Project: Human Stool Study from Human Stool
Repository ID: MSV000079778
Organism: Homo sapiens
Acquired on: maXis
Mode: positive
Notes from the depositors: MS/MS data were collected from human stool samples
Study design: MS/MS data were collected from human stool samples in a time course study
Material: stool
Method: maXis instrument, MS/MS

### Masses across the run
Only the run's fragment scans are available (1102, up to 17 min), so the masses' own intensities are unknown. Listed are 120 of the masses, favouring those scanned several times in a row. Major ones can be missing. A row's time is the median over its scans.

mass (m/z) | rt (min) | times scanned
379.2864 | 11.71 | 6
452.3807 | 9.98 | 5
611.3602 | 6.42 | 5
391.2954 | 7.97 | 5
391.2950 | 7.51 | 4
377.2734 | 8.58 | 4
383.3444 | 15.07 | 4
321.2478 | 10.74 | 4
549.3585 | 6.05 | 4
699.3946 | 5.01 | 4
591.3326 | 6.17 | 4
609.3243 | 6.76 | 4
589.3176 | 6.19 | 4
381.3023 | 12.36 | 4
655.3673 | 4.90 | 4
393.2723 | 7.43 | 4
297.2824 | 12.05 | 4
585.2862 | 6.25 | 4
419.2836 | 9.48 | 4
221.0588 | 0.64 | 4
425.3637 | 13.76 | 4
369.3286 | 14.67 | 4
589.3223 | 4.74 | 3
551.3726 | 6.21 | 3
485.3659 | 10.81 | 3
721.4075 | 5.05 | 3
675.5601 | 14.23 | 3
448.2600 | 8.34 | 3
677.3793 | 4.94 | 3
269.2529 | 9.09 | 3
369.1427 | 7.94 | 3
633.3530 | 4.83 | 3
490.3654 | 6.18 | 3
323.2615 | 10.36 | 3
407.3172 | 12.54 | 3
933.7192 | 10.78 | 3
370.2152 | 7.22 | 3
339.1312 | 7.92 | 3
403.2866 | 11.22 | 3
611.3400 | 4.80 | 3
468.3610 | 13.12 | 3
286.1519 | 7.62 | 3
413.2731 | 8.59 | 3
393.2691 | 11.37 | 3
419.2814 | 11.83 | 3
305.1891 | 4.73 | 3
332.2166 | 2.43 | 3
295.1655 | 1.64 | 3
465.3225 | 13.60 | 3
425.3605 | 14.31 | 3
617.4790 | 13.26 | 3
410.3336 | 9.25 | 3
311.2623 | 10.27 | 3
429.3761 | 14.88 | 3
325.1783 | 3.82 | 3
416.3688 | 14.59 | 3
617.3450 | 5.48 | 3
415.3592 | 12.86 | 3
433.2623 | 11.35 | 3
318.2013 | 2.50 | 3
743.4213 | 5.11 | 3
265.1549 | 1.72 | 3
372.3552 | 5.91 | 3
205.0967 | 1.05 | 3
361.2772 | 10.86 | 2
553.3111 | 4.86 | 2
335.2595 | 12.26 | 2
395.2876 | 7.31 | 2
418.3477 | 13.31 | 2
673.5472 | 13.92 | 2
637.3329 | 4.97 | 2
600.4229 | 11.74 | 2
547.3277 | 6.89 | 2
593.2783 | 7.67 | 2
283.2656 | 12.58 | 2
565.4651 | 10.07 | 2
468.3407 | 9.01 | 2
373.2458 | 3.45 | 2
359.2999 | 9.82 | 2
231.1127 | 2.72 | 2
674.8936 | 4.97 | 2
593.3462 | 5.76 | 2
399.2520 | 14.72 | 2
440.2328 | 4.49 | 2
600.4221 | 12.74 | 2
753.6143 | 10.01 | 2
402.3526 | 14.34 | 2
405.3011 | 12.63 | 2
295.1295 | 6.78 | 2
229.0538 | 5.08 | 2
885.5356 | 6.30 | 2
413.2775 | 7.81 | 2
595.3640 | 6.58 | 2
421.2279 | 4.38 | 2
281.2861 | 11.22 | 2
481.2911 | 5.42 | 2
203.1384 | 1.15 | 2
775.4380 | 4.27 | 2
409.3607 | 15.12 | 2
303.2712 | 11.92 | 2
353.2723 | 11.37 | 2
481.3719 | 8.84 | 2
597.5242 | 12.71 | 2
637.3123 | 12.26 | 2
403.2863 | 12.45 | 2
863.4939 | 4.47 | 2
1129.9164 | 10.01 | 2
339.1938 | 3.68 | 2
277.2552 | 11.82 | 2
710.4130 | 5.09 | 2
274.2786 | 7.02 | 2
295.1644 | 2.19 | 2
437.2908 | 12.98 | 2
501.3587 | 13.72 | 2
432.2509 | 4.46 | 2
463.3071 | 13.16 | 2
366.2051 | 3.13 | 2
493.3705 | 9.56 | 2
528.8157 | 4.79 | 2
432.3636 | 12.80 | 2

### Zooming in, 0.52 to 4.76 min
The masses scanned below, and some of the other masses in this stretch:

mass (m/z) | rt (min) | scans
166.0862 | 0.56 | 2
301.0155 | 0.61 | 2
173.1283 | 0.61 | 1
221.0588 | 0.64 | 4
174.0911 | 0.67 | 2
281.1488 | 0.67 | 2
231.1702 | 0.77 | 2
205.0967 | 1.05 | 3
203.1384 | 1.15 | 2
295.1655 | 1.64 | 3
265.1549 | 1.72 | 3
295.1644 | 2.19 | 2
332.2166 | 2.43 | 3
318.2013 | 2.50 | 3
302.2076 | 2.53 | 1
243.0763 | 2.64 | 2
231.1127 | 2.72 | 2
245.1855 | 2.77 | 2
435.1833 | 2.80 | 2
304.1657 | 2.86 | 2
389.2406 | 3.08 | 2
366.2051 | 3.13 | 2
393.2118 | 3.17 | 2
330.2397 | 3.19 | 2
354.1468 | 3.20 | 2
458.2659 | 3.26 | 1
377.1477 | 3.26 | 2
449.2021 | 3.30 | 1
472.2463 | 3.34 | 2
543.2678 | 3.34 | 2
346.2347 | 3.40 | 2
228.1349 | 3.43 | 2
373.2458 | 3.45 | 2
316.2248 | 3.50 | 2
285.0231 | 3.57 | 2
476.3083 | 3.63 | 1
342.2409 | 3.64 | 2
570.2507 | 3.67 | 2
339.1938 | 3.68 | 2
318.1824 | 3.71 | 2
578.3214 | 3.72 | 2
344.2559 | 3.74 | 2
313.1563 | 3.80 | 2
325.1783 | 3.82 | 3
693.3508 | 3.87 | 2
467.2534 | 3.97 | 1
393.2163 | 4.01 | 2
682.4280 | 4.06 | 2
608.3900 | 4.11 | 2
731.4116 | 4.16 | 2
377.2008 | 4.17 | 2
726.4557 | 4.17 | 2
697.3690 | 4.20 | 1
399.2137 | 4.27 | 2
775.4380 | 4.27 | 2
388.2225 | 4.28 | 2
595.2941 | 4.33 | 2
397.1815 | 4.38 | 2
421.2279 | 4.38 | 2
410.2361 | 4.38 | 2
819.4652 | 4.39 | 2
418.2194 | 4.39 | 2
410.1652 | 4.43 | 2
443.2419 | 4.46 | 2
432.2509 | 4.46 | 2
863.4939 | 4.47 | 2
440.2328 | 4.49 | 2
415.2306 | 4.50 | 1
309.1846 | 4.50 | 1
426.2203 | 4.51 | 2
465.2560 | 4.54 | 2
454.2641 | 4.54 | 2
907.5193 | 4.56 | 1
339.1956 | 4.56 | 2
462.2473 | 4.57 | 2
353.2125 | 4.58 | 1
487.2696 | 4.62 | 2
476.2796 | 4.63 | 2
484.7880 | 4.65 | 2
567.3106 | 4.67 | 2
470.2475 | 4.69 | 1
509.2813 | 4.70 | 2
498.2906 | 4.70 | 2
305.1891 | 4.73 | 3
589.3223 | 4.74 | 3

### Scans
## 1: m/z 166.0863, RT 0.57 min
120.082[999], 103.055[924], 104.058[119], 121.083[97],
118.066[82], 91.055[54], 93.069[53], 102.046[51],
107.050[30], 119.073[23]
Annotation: Level 3: C9H11NO2 | [M+H]+ | Phenylalanine or isomer | NC(Cc1ccccc1)C(=O)O. Compound class: Organic acids and derivatives > Carboxylic acids and derivatives.
Peak assignments: 91.055 = C7H7+; 93.069 = C7H9+; 103.055 = C8H7+; 107.050 = C7H7O+; 118.066 = C8H8N+; 120.082 = C8H10N+

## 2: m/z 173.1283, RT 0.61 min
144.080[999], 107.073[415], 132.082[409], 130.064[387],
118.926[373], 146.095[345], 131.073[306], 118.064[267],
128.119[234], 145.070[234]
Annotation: Best ion formula, uncertain: C8H17N2O2+. Another ion of the same compound would help confirm this. Some main peaks are unassigned, so the spectrum may be mixed.

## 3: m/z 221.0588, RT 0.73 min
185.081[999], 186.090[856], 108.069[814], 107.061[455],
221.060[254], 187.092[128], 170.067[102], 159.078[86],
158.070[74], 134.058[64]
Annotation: Ion C10H10ClN4+, likely [M+H]+ of C10H9ClN4; structure open.
Peak assignments: 107.061 = C6H7N2+; 158.070 = C9H8N3+; 185.081 = C10H9N4+; 221.060 = C10H10ClN4+ (precursor)
Chance of each structure for C10H9ClN4 [M+H]+: 28% 4-N-(6-chloropyridazin-3-yl)benzene-1,4-diamine, Nc1ccc(Nc2ccc(Cl)nn2)cc1; 4% 4-N-(5-chloropyrimidin-2-yl)benzene-1,4-diamine, Nc1ccc(Nc2ncc(Cl)cn2)cc1; 3% Nc1ccc(Nc2nccc(Cl)n2)cc1 (in silico); 65% not listed

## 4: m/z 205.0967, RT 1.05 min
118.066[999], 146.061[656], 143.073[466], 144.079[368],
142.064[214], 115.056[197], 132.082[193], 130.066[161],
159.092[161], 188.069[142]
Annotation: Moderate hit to Tryptophan, NC(Cc1c[nH]c2ccccc12)C(=O)O; C11H12N2O2 as [M+H]+. The formula is firmer than the structure.
Peak assignments: 115.056 = C9H7+; 118.066 = C8H8N+; 130.066 = C9H8N+; 132.082 = C9H10N+; 142.064 = C10H8N+; 144.079 = C10H10N+; 146.061 = C9H8NO+; 159.092 = C10H11N2+; 188.069 = C11H10NO2+

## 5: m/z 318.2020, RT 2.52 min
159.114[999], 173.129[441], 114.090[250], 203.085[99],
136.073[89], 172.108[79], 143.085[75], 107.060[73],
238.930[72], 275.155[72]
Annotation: Ion C14H28N3O5+, likely [M+H]+ of C14H27N3O5; structure open.
Peak assignments: 107.060 = C6H7N2+; 114.090 = C6H12NO+; 143.085 = C11H11+; 159.114 = C7H15N2O2+; 172.108 = C7H14N3O2+; 173.129 = C8H17N2O2+
Chance of each structure for C14H27N3O5 [M+H]+: 7% Ser-Val-Leu, CC(C)CC(NC(=O)C(NC(=O)C(N)CO)C(C)C)C(=O)O; 7% Val-Ser-Ile, CCC(C)C(NC(=O)C(CO)NC(=O)C(N)C(C)C)C(=O)O; 4% Ser-Val-Ile, CCC(C)C(NC(=O)C(NC(=O)C(N)CO)C(C)C)C(=O)O; 82% not listed

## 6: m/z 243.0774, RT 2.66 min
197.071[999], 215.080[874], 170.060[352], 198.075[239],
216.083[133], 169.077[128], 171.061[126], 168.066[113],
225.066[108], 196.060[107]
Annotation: Ion C13H11N2O3+, likely [M+H]+ of C13H10N2O3; structure open.
Peak assignments: 169.077 = C11H9N2+; 170.060 = C11H8NO+; 197.071 = C12H9N2O+; 215.080 = C12H11N2O2+; 225.066 = C13H9N2O2+
Chance of each structure for C13H10N2O3 [M+H]+: 8% Cc1nc(C(=O)O)cc2c1[nH]c1ccc(O)cc12 (in silico); 4% 5-(6-hydroxy-1H-indol-3-yl)-1H-pyrrole-2-carboxylic acid, O=C(O)c1ccc(-c2c[nH]c3cc(O)ccc23)[nH]1; 3% Cc1nc(C(=O)O)cc2c1[nH]c1cc(O)ccc12 (in silico); 3% 5-(4-hydroxy-1H-indol-3-yl)-1H-pyrrole-2-carboxylic acid, O=C(O)c1ccc(-c2c[nH]c3cccc(O)c23)[nH]1; 82% not listed

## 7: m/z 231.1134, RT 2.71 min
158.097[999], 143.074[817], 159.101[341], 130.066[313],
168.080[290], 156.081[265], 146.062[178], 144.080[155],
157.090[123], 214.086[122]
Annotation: Likely Tetrahydroharman-3-carboxylic acid, CC1NC(C(=O)O)Cc2c1[nH]c1ccccc21 (C13H14N2O2, [M+H]+). Likely class: Harmala alkaloids.
Peak assignments: 130.066 = C9H8N+ indolylmethyl (quinolinium); 146.062 = C9H8NO+; 156.081 = C11H10N+; 158.097 = C11H12N+; 168.080 = C12H10N+; 214.086 = C13H12NO2+
Chance of each structure for C13H14N2O2 [M+H]+: 82% Tetrahydroharman-3-carboxylic acid, CC1NC(C(=O)O)Cc2c1[nH]c1ccccc21; 18% not listed

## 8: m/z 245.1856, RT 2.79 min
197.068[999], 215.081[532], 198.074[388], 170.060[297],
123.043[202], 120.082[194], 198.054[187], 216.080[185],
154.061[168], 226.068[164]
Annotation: Best ion formula, uncertain: C12H25N2O3+. This scan alone may not settle the call. Some main peaks are unassigned, so the spectrum may be mixed.

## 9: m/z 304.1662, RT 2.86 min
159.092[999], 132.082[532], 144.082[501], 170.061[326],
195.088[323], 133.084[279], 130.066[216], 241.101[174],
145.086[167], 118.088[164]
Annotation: Best ion formula, uncertain: C16H22N3O3+. Likely class: Carboxylic acids and derivatives.
Peak assignments: 118.088 = C5H12NO2+; 130.066 = C9H8N+; 132.082 = C9H10N+; 144.082 = C10H10N+; 159.092 = C10H11N2+; 170.061 = C11H8NO+

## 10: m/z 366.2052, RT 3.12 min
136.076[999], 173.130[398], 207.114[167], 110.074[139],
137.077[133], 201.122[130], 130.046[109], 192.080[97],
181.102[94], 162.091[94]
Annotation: Ion C18H28N3O5+, likely [M+H]+ of C18H27N3O5; structure open. This scan alone may not settle the call.
Peak assignments: 136.076 = C8H10NO+; 162.091 = C10H12NO+; 173.130 = C8H17N2O2+; 181.102 = C14H13+; 192.080 = C14H10N+; 201.122 = C9H17N2O3+
Chance of each structure for C18H27N3O5 [M+H]+: 14% Tyr-Ala-Leu, CC(C)CC(NC(=O)C(C)NC(=O)C(N)Cc1ccc(O)cc1)C(=O)O; 6% Tyr-Leu-Ala, CC(C)CC(NC(=O)C(N)Cc1ccc(O)cc1)C(=O)NC(C)C(=O)O; 5% Ile-Tyr-Ala, CCC(C)C(N)C(=O)NC(Cc1ccc(O)cc1)C(=O)NC(C)C(=O)O; 4% Tyr-Ile-Ala, CCC(C)C(NC(=O)C(N)Cc1ccc(O)cc1)C(=O)NC(C)C(=O)O; 4% Ala-Tyr-Ile, CCC(C)C(NC(=O)C(Cc1ccc(O)cc1)NC(=O)C(C)N)C(=O)O; 67% not listed

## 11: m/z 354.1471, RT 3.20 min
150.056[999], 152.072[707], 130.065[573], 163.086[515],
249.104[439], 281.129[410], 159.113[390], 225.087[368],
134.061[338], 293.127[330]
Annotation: Likely metal adduct ion.

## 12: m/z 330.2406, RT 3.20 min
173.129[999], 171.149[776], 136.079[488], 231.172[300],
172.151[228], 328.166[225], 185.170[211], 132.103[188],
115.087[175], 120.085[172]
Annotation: Best ion formula, uncertain: C16H32N3O4+. This scan alone may not settle the call. Some main peaks are unassigned, so the spectrum may be mixed.

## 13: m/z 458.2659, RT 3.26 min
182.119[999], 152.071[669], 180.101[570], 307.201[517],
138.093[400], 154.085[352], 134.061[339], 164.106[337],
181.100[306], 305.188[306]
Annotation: Formula candidates: C25H36N3O5+ 0.14.

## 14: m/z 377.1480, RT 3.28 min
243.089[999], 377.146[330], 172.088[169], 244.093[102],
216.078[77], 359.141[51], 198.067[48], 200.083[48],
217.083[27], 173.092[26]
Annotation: [M+H]+ of C17H20N4O6: Riboflavin, Cc1cc2nc3c(=O)[nH]c(=O)nc-3n(CC(O)C(O)C(O)CO)c2cc1C. Likely class: Pteridines and derivatives.
Peak assignments: 172.088 = C10H10N3+; 198.067 = C11H8N3O+; 200.083 = C11H10N3O+; 216.078 = C11H10N3O2+; 377.146 = C17H21N4O6+ (precursor)
Chance of each structure for C17H20N4O6 [M+H]+: 92% Riboflavin, Cc1cc2nc3c(=O)[nH]c(=O)nc-3n(CC(O)C(O)C(O)CO)c2cc1C; 8% not listed

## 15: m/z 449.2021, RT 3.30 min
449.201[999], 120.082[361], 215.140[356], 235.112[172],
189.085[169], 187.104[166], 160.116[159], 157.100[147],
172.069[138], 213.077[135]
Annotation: Unassigned.

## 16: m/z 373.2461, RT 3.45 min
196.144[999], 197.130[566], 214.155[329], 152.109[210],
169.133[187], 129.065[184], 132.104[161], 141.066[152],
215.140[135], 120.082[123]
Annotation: Ion C17H33N4O5+, likely [M+H]+ of C17H32N4O5; structure open. This scan alone may not settle the call.
Peak assignments: 120.082 = C8H10N+; 129.065 = C5H9N2O2+; 141.066 = C6H9N2O2+; 169.133 = C9H17N2O+; 196.144 = C10H18N3O+; 214.155 = C10H20N3O2+; 215.140 = C10H19N2O3+

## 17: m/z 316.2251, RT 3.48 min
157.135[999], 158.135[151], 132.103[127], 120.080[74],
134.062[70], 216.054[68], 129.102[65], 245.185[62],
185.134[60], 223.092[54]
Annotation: Ion C15H30N3O4+, likely [M+H]+ of C15H29N3O4; structure open. This scan alone may not settle the call.
Peak assignments: 120.080 = C8H10N+; 129.102 = C6H13N2O+; 132.103 = C6H14NO2+; 134.062 = C8H8NO+; 157.135 = C8H17N2O+; 185.134 = C14H17+; 245.185 = C12H25N2O3+
Chance of each structure for C15H29N3O4 [M+H]+: 10% Ala-Ile-Ile, CCC(C)C(NC(=O)C(NC(=O)C(C)N)C(C)CC)C(=O)O; 9% Leu-Ala-Leu, CC(C)CC(N)C(=O)NC(C)C(=O)NC(CC(C)C)C(=O)O; 9% Ala-Leu-Leu, CC(C)CC(NC(=O)C(CC(C)C)NC(=O)C(C)N)C(=O)O; 7% Ala-Leu-Ile, CCC(C)C(NC(=O)C(CC(C)C)NC(=O)C(C)N)C(=O)O; 5% Ala-Ile-Leu, CCC(C)C(NC(=O)C(C)N)C(=O)NC(CC(C)C)C(=O)O; 60% not listed

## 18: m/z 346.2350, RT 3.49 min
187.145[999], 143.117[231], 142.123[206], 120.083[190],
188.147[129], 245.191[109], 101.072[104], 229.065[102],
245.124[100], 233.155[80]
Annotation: Best ion formula, uncertain: C21H32NO3+. This scan alone may not settle the call. Some main peaks are unassigned, so the spectrum may be mixed.

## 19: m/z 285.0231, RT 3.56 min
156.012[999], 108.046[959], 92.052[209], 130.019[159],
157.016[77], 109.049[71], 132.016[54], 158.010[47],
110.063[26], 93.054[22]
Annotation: Formula C10H9ClN4O2S, ion [M+H]+. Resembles Sulfachloropyridazine (c1cc(N)ccc1S(=O)(=O)Nc1ccc(Cl)nn1) but not peak for peak; possibly an isomer. The isomer Sulfaclozine (Nc1ccc(S(=O)(=O)Nc2cncc(Cl)n2)cc1) fits about as well. Belongs to Benzene and substituted derivatives.
Peak assignments: 156.012 = C6H6NO2S+

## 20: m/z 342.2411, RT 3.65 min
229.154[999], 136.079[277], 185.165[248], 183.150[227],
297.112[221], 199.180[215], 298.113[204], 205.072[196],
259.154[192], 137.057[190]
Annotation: Ion C17H32N3O4+, likely [M+H]+ of C17H31N3O4; structure open. This scan alone may not settle the call.
Peak assignments: 137.057 = C3H9N2O4+; 183.150 = C10H19N2O+; 185.165 = C10H21N2O+; 199.180 = C11H23N2O+; 229.154 = C11H21N2O3+
Chance of each structure for C17H31N3O4 [M+H]+: 12% diprotin A, CCC(C)C(N)C(=O)N1CCCC1C(=O)NC(C(=O)O)C(C)CC; 5% Leu-Pro-Leu, CC(C)CC(N)C(=O)N1CCCC1C(=O)NC(CC(C)C)C(=O)O; 4% Leu-Pro-Ile, CCC(C)C(NC(=O)C1CCCN1C(=O)C(N)CC(C)C)C(=O)O; 79% not listed

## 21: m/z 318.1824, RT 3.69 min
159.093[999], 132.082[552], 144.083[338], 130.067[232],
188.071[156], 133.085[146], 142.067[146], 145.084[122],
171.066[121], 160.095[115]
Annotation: Best ion formula, uncertain: C17H24N3O3+. Likely class: Carboxylic acids and derivatives.
Peak assignments: 132.082 = C9H10N+; 142.067 = C10H8N+; 144.083 = C10H10N+; 159.093 = C10H11N2+; 188.071 = C11H10NO2+
Chance of each structure for C17H23N3O3 [M+H]+: 32% tryptophylisoleucine, CCC(C)C(NC(=O)C(N)Cc1c[nH]c2ccccc12)C(=O)O; 8% CC(C)CC(NC(=O)C(N)Cc1c[nH]c2ccccc12)C(=O)O; 60% not listed

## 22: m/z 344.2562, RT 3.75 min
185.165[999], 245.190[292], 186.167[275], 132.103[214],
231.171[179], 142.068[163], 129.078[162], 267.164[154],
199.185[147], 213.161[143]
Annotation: Ion C17H34N3O4+, likely [M+H]+ of C17H33N3O4; structure open. This scan alone may not settle the call.
Peak assignments: 132.103 = C6H14NO2+; 185.165 = C10H21N2O+; 231.171 = C11H23N2O3+
Chance of each structure for C17H33N3O4 [M+H]+: 5% Val-Ile-Ile, CCC(C)C(NC(=O)C(NC(=O)C(N)C(C)C)C(C)CC)C(=O)O; 3% Val-Leu-Ile, CCC(C)C(NC(=O)C(CC(C)C)NC(=O)C(N)C(C)C)C(=O)O; 3% Val-Ile-Leu, CCC(C)C(NC(=O)C(N)C(C)C)C(=O)NC(CC(C)C)C(=O)O; 89% not listed

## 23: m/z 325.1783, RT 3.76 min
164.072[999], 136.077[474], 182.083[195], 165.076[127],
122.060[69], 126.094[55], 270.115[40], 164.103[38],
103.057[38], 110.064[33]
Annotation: Best ion formula, uncertain: C16H25N2O5+. The call may need more than this one scan.
Peak assignments: 122.060 = C7H8NO+; 136.077 = C8H10NO+; 164.072 = C9H10NO2+; 182.083 = C9H12NO3+

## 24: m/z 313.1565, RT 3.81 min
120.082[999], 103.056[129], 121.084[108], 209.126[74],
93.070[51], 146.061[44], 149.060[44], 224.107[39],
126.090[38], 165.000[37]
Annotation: [M+H]+ of C18H20N2O3; a weak lead is Phe-Phe, NC(Cc1ccccc1)C(=O)NC(Cc1ccccc1)C(=O)O or something close to it.
Peak assignments: 93.070 = C7H9+; 103.056 = C8H7+; 120.082 = C8H10N+; 146.061 = C9H8NO+; 149.060 = C9H9O2+

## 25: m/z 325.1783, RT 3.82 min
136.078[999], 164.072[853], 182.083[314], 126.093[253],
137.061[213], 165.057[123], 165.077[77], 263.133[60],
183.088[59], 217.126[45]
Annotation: Best ion formula, uncertain: C16H25N2O5+. The call may need more than this one scan.
Peak assignments: 126.093 = C7H12NO+; 136.078 = C8H10NO+; 137.061 = C8H9O2+; 164.072 = C9H10NO2+; 182.083 = C9H12NO3+

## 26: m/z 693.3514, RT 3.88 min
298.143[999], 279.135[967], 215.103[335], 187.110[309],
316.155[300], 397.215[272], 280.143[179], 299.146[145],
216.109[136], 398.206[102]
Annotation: Ion C32H49N6O11+, likely [M+H]+ of C32H48N6O11; structure open. Likely class: Polypeptides. This scan alone may not settle the call.
Chance of each structure for C32H48N6O11 [M+H]+: 16% CC(C)C(NC(=O)C(N)CC(=O)O)C(=O)NC(C(=O)NC(C(=O)N1CCCC1C(=O)NC(Cc1ccc(O)cc1)C(=O)O)C(C)C)C(C)O (in silico); 84% not listed

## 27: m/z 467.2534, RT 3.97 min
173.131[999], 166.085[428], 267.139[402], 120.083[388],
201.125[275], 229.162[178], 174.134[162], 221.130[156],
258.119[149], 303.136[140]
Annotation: Ion C22H35N4O7+, likely [M+H]+ of C22H34N4O7; structure open. This scan alone may not settle the call.
Peak assignments: 173.131 = C13H17+

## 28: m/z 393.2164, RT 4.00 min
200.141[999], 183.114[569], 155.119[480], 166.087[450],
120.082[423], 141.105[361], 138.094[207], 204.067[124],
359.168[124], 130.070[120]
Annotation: Best ion formula, uncertain: C19H29N4O5+.
Peak assignments: 120.082 = C8H10N+; 155.119 = C8H15N2O+; 166.087 = C9H12NO2+; 183.114 = C9H15N2O2+; 204.067 = C11H10NO3+; 359.168 = C18H23N4O4+
Chance of each structure for C19H28N4O5 [M+H]+: 8% Gln-Val-Phe, CC(C)C(NC(=O)C(N)CCC(N)=O)C(=O)NC(Cc1ccccc1)C(=O)O; 4% Asn-Leu-Phe, CC(C)CC(NC(=O)C(N)CC(N)=O)C(=O)NC(Cc1ccccc1)C(=O)O; 88% not listed

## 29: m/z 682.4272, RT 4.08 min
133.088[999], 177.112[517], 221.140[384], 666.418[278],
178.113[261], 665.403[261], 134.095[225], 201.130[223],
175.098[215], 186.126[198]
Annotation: Precursor loses NH3 to 665.403. Formula candidates: C38H61NNaO8+ 0.11.

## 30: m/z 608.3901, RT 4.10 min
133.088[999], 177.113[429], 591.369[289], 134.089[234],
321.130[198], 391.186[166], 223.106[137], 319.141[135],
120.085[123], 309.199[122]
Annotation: Likely HO-PEG13-OH, OCCOCCOCCOCCOCCOCCOCCOCCOCCOCCOCCOCCOCCO (C26H54O14, [M+NH4]+).
Peak assignments: 133.088 = C6H13O3+; 177.113 = C8H17O4+; 319.141 = C14H23O8+
Chance of each structure for C26H54O14 [M+NH4]+: 85% HO-PEG13-OH, OCCOCCOCCOCCOCCOCCOCCOCCOCCOCCOCCOCCOCCO; 15% not listed

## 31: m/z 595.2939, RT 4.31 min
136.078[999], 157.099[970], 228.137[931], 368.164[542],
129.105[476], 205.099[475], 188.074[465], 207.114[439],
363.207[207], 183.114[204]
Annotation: Ion C30H39N6O7+, likely [M+H]+ of C30H38N6O7; structure open. Likely class: Polypeptides.
Peak assignments: 157.099 = C7H13N2O2+; 183.114 = C9H15N2O2+; 207.114 = C11H15N2O2+

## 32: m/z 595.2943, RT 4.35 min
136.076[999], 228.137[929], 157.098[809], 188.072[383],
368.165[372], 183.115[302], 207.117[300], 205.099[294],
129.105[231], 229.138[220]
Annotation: Ion C30H39N6O7+, likely [M+H]+ of C30H38N6O7; structure open. Likely class: Polypeptides. This scan alone may not settle the call.
Peak assignments: 136.076 = C8H10NO+; 157.098 = C7H13N2O2+; 183.115 = C14H15+; 188.072 = C11H10NO2+; 207.117 = C16H15+; 228.137 = C15H18NO+

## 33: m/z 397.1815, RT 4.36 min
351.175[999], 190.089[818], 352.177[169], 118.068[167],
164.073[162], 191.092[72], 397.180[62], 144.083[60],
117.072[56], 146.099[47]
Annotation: Precursor loses CH2O2 to 351.175. Formula candidates: C16H33N2O5S2+ 0.21.

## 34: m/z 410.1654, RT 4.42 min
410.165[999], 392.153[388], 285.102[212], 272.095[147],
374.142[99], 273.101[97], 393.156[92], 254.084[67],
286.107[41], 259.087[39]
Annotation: Ion C23H24NO6+, likely [M+H]+ of C23H23NO6; structure open.
Peak assignments: 254.084 = C15H12NO3+; 272.095 = C15H14NO4+; 374.142 = C23H20NO4+; 392.153 = C23H22NO5+

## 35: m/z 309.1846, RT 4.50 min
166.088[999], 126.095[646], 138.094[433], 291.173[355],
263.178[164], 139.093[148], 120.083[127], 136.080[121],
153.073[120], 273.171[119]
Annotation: Best ion formula, uncertain: C16H25N2O4+. This scan alone may not settle the call. Some main peaks are unassigned, so the spectrum may be mixed.

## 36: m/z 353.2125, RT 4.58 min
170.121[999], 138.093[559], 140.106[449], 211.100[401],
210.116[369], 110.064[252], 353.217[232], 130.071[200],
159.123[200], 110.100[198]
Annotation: Small ions: 138.093 C8H12NO+.

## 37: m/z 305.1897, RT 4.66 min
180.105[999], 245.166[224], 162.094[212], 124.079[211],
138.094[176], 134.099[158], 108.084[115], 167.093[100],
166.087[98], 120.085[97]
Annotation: Best ion formula, uncertain: C17H25N2O3+. This scan alone may not settle the call. Some main peaks are unassigned, so the spectrum may be mixed.

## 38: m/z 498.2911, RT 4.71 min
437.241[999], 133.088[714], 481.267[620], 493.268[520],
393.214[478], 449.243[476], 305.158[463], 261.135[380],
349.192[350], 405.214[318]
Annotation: Precursor loses NH3 to 481.267.

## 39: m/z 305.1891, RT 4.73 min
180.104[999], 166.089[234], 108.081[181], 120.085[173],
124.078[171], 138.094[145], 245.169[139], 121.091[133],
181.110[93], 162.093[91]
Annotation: Best ion formula, uncertain: C17H25N2O3+. This scan alone may not settle the call.
Peak assignments: 108.081 = C7H10N+; 162.093 = C10H12NO+; 180.104 = C10H14NO2+

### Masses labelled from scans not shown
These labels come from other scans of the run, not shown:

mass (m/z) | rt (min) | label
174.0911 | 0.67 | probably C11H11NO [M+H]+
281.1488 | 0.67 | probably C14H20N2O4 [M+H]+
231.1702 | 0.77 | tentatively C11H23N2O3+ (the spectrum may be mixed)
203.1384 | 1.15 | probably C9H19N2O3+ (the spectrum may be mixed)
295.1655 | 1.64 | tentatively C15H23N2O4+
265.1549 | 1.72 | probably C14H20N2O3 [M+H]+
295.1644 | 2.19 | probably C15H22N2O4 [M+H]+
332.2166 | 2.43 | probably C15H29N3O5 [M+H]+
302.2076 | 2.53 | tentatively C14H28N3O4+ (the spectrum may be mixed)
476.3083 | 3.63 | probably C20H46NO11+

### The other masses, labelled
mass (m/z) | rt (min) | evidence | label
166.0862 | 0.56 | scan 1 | tentatively Phenylalanine or an isomer, C9H11NO2 [M+H]+
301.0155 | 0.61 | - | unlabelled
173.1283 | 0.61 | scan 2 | tentatively C8H17N2O2+ (the spectrum may be mixed)
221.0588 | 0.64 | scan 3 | probably C10H9ClN4 [M+H]+
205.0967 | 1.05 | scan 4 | tentatively Tryptophan or an isomer, C11H12N2O2 [M+H]+
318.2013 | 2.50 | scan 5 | probably C14H27N3O5 [M+H]+
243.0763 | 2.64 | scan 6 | probably C13H10N2O3 [M+H]+
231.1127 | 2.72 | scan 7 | likely Tetrahydroharman-3-carboxylic acid, C13H14N2O2 [M+H]+
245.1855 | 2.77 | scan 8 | tentatively C12H25N2O3+ (the spectrum may be mixed)
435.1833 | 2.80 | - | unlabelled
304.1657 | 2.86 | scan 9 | tentatively C16H22N3O3+
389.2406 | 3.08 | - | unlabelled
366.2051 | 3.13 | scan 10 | probably C18H27N3O5 [M+H]+
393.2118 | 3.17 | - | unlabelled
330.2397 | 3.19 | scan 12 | tentatively C16H32N3O4+ (the spectrum may be mixed)
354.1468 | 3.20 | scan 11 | probably a metal adduct ion
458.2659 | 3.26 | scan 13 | unlabelled
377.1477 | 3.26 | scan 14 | Riboflavin, C17H20N4O6 [M+H]+
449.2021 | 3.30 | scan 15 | unlabelled
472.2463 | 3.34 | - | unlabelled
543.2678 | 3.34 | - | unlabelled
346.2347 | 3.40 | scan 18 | tentatively C21H32NO3+ (the spectrum may be mixed)
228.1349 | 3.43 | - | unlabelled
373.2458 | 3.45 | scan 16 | probably C17H32N4O5 [M+H]+
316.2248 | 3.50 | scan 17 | probably C15H29N3O4 [M+H]+
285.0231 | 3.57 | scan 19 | tentatively Sulfachloropyridazine or an isomer, C10H9ClN4O2S [M+H]+, often an added standard
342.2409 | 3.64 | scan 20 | probably C17H31N3O4 [M+H]+
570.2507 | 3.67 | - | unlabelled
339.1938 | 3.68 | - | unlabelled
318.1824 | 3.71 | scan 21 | tentatively C17H24N3O3+
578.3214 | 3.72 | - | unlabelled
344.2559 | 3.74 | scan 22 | probably C17H33N3O4 [M+H]+
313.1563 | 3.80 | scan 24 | tentatively Phe-Phe or an isomer, C18H20N2O3 [M+H]+
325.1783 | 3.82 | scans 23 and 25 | tentatively C16H25N2O5+
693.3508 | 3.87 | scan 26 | probably C32H48N6O11 [M+H]+
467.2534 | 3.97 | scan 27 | probably C22H34N4O7 [M+H]+
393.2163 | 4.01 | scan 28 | tentatively C19H29N4O5+
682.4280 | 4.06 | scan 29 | unlabelled
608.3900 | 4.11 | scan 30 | likely HO-PEG13-OH, C26H54O14 [M+NH4]+, usually a lab contaminant
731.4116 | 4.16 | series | likely a PEG-type polymer or detergent, one of a series 44.026 Da apart in neutral mass
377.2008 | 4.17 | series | likely a PEG-type polymer or detergent, one of a series 44.026 Da apart in neutral mass
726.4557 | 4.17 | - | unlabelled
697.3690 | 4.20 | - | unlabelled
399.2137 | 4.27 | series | likely a PEG-type polymer or detergent, one of a series 44.026 Da apart in neutral mass
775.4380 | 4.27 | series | likely a PEG-type polymer or detergent, one of a series 44.026 Da apart in neutral mass
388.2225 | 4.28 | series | likely a PEG-type polymer or detergent, one of a series 44.026 Da apart in neutral mass
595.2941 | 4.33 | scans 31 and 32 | probably C30H38N6O7 [M+H]+
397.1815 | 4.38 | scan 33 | unlabelled
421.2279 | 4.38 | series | likely a PEG-type polymer or detergent, one of a series 44.026 Da apart in neutral mass
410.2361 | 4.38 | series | likely a PEG-type polymer or detergent, one of a series 44.026 Da apart in neutral mass
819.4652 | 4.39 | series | likely a PEG-type polymer or detergent, one of a series 44.026 Da apart in neutral mass
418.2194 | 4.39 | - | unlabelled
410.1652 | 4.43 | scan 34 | probably C23H23NO6 [M+H]+
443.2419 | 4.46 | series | likely a PEG-type polymer or detergent, one of a series 44.026 Da apart in neutral mass
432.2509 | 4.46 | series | likely a PEG-type polymer or detergent, one of a series 44.026 Da apart in neutral mass
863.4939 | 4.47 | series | likely a PEG-type polymer or detergent, one of a series 44.026 Da apart in neutral mass
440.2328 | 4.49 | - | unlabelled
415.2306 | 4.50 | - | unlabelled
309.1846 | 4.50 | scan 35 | tentatively C16H25N2O4+ (the spectrum may be mixed)
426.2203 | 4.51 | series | likely a PEG-type polymer or detergent, one of a series 44.026 Da apart in neutral mass
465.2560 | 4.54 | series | likely a PEG-type polymer or detergent, one of a series 44.026 Da apart in neutral mass
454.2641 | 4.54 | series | likely a PEG-type polymer or detergent, one of a series 44.026 Da apart in neutral mass
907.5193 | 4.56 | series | likely a PEG-type polymer or detergent, one of a series 44.026 Da apart in neutral mass
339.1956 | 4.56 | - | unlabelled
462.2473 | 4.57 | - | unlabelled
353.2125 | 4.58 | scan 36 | unlabelled
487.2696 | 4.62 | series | likely a PEG-type polymer or detergent, one of a series 44.026 Da apart in neutral mass
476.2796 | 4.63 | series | likely a PEG-type polymer or detergent, one of a series 44.026 Da apart in neutral mass
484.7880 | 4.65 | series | likely a PEG-type polymer or detergent, one of a series 44.026 Da apart in neutral mass
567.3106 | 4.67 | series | likely a PEG-type polymer or detergent, one of a series 44.026 Da apart in neutral mass
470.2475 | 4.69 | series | likely a PEG-type polymer or detergent, one of a series 44.026 Da apart in neutral mass
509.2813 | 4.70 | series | likely a PEG-type polymer or detergent, one of a series 44.026 Da apart in neutral mass
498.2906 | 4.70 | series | likely a PEG-type polymer or detergent, one of a series 44.026 Da apart in neutral mass
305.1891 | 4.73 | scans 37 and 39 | tentatively C17H25N2O3+ (the spectrum may be mixed)
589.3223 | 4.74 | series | likely a PEG-type polymer or detergent, one of a series 44.026 Da apart in neutral mass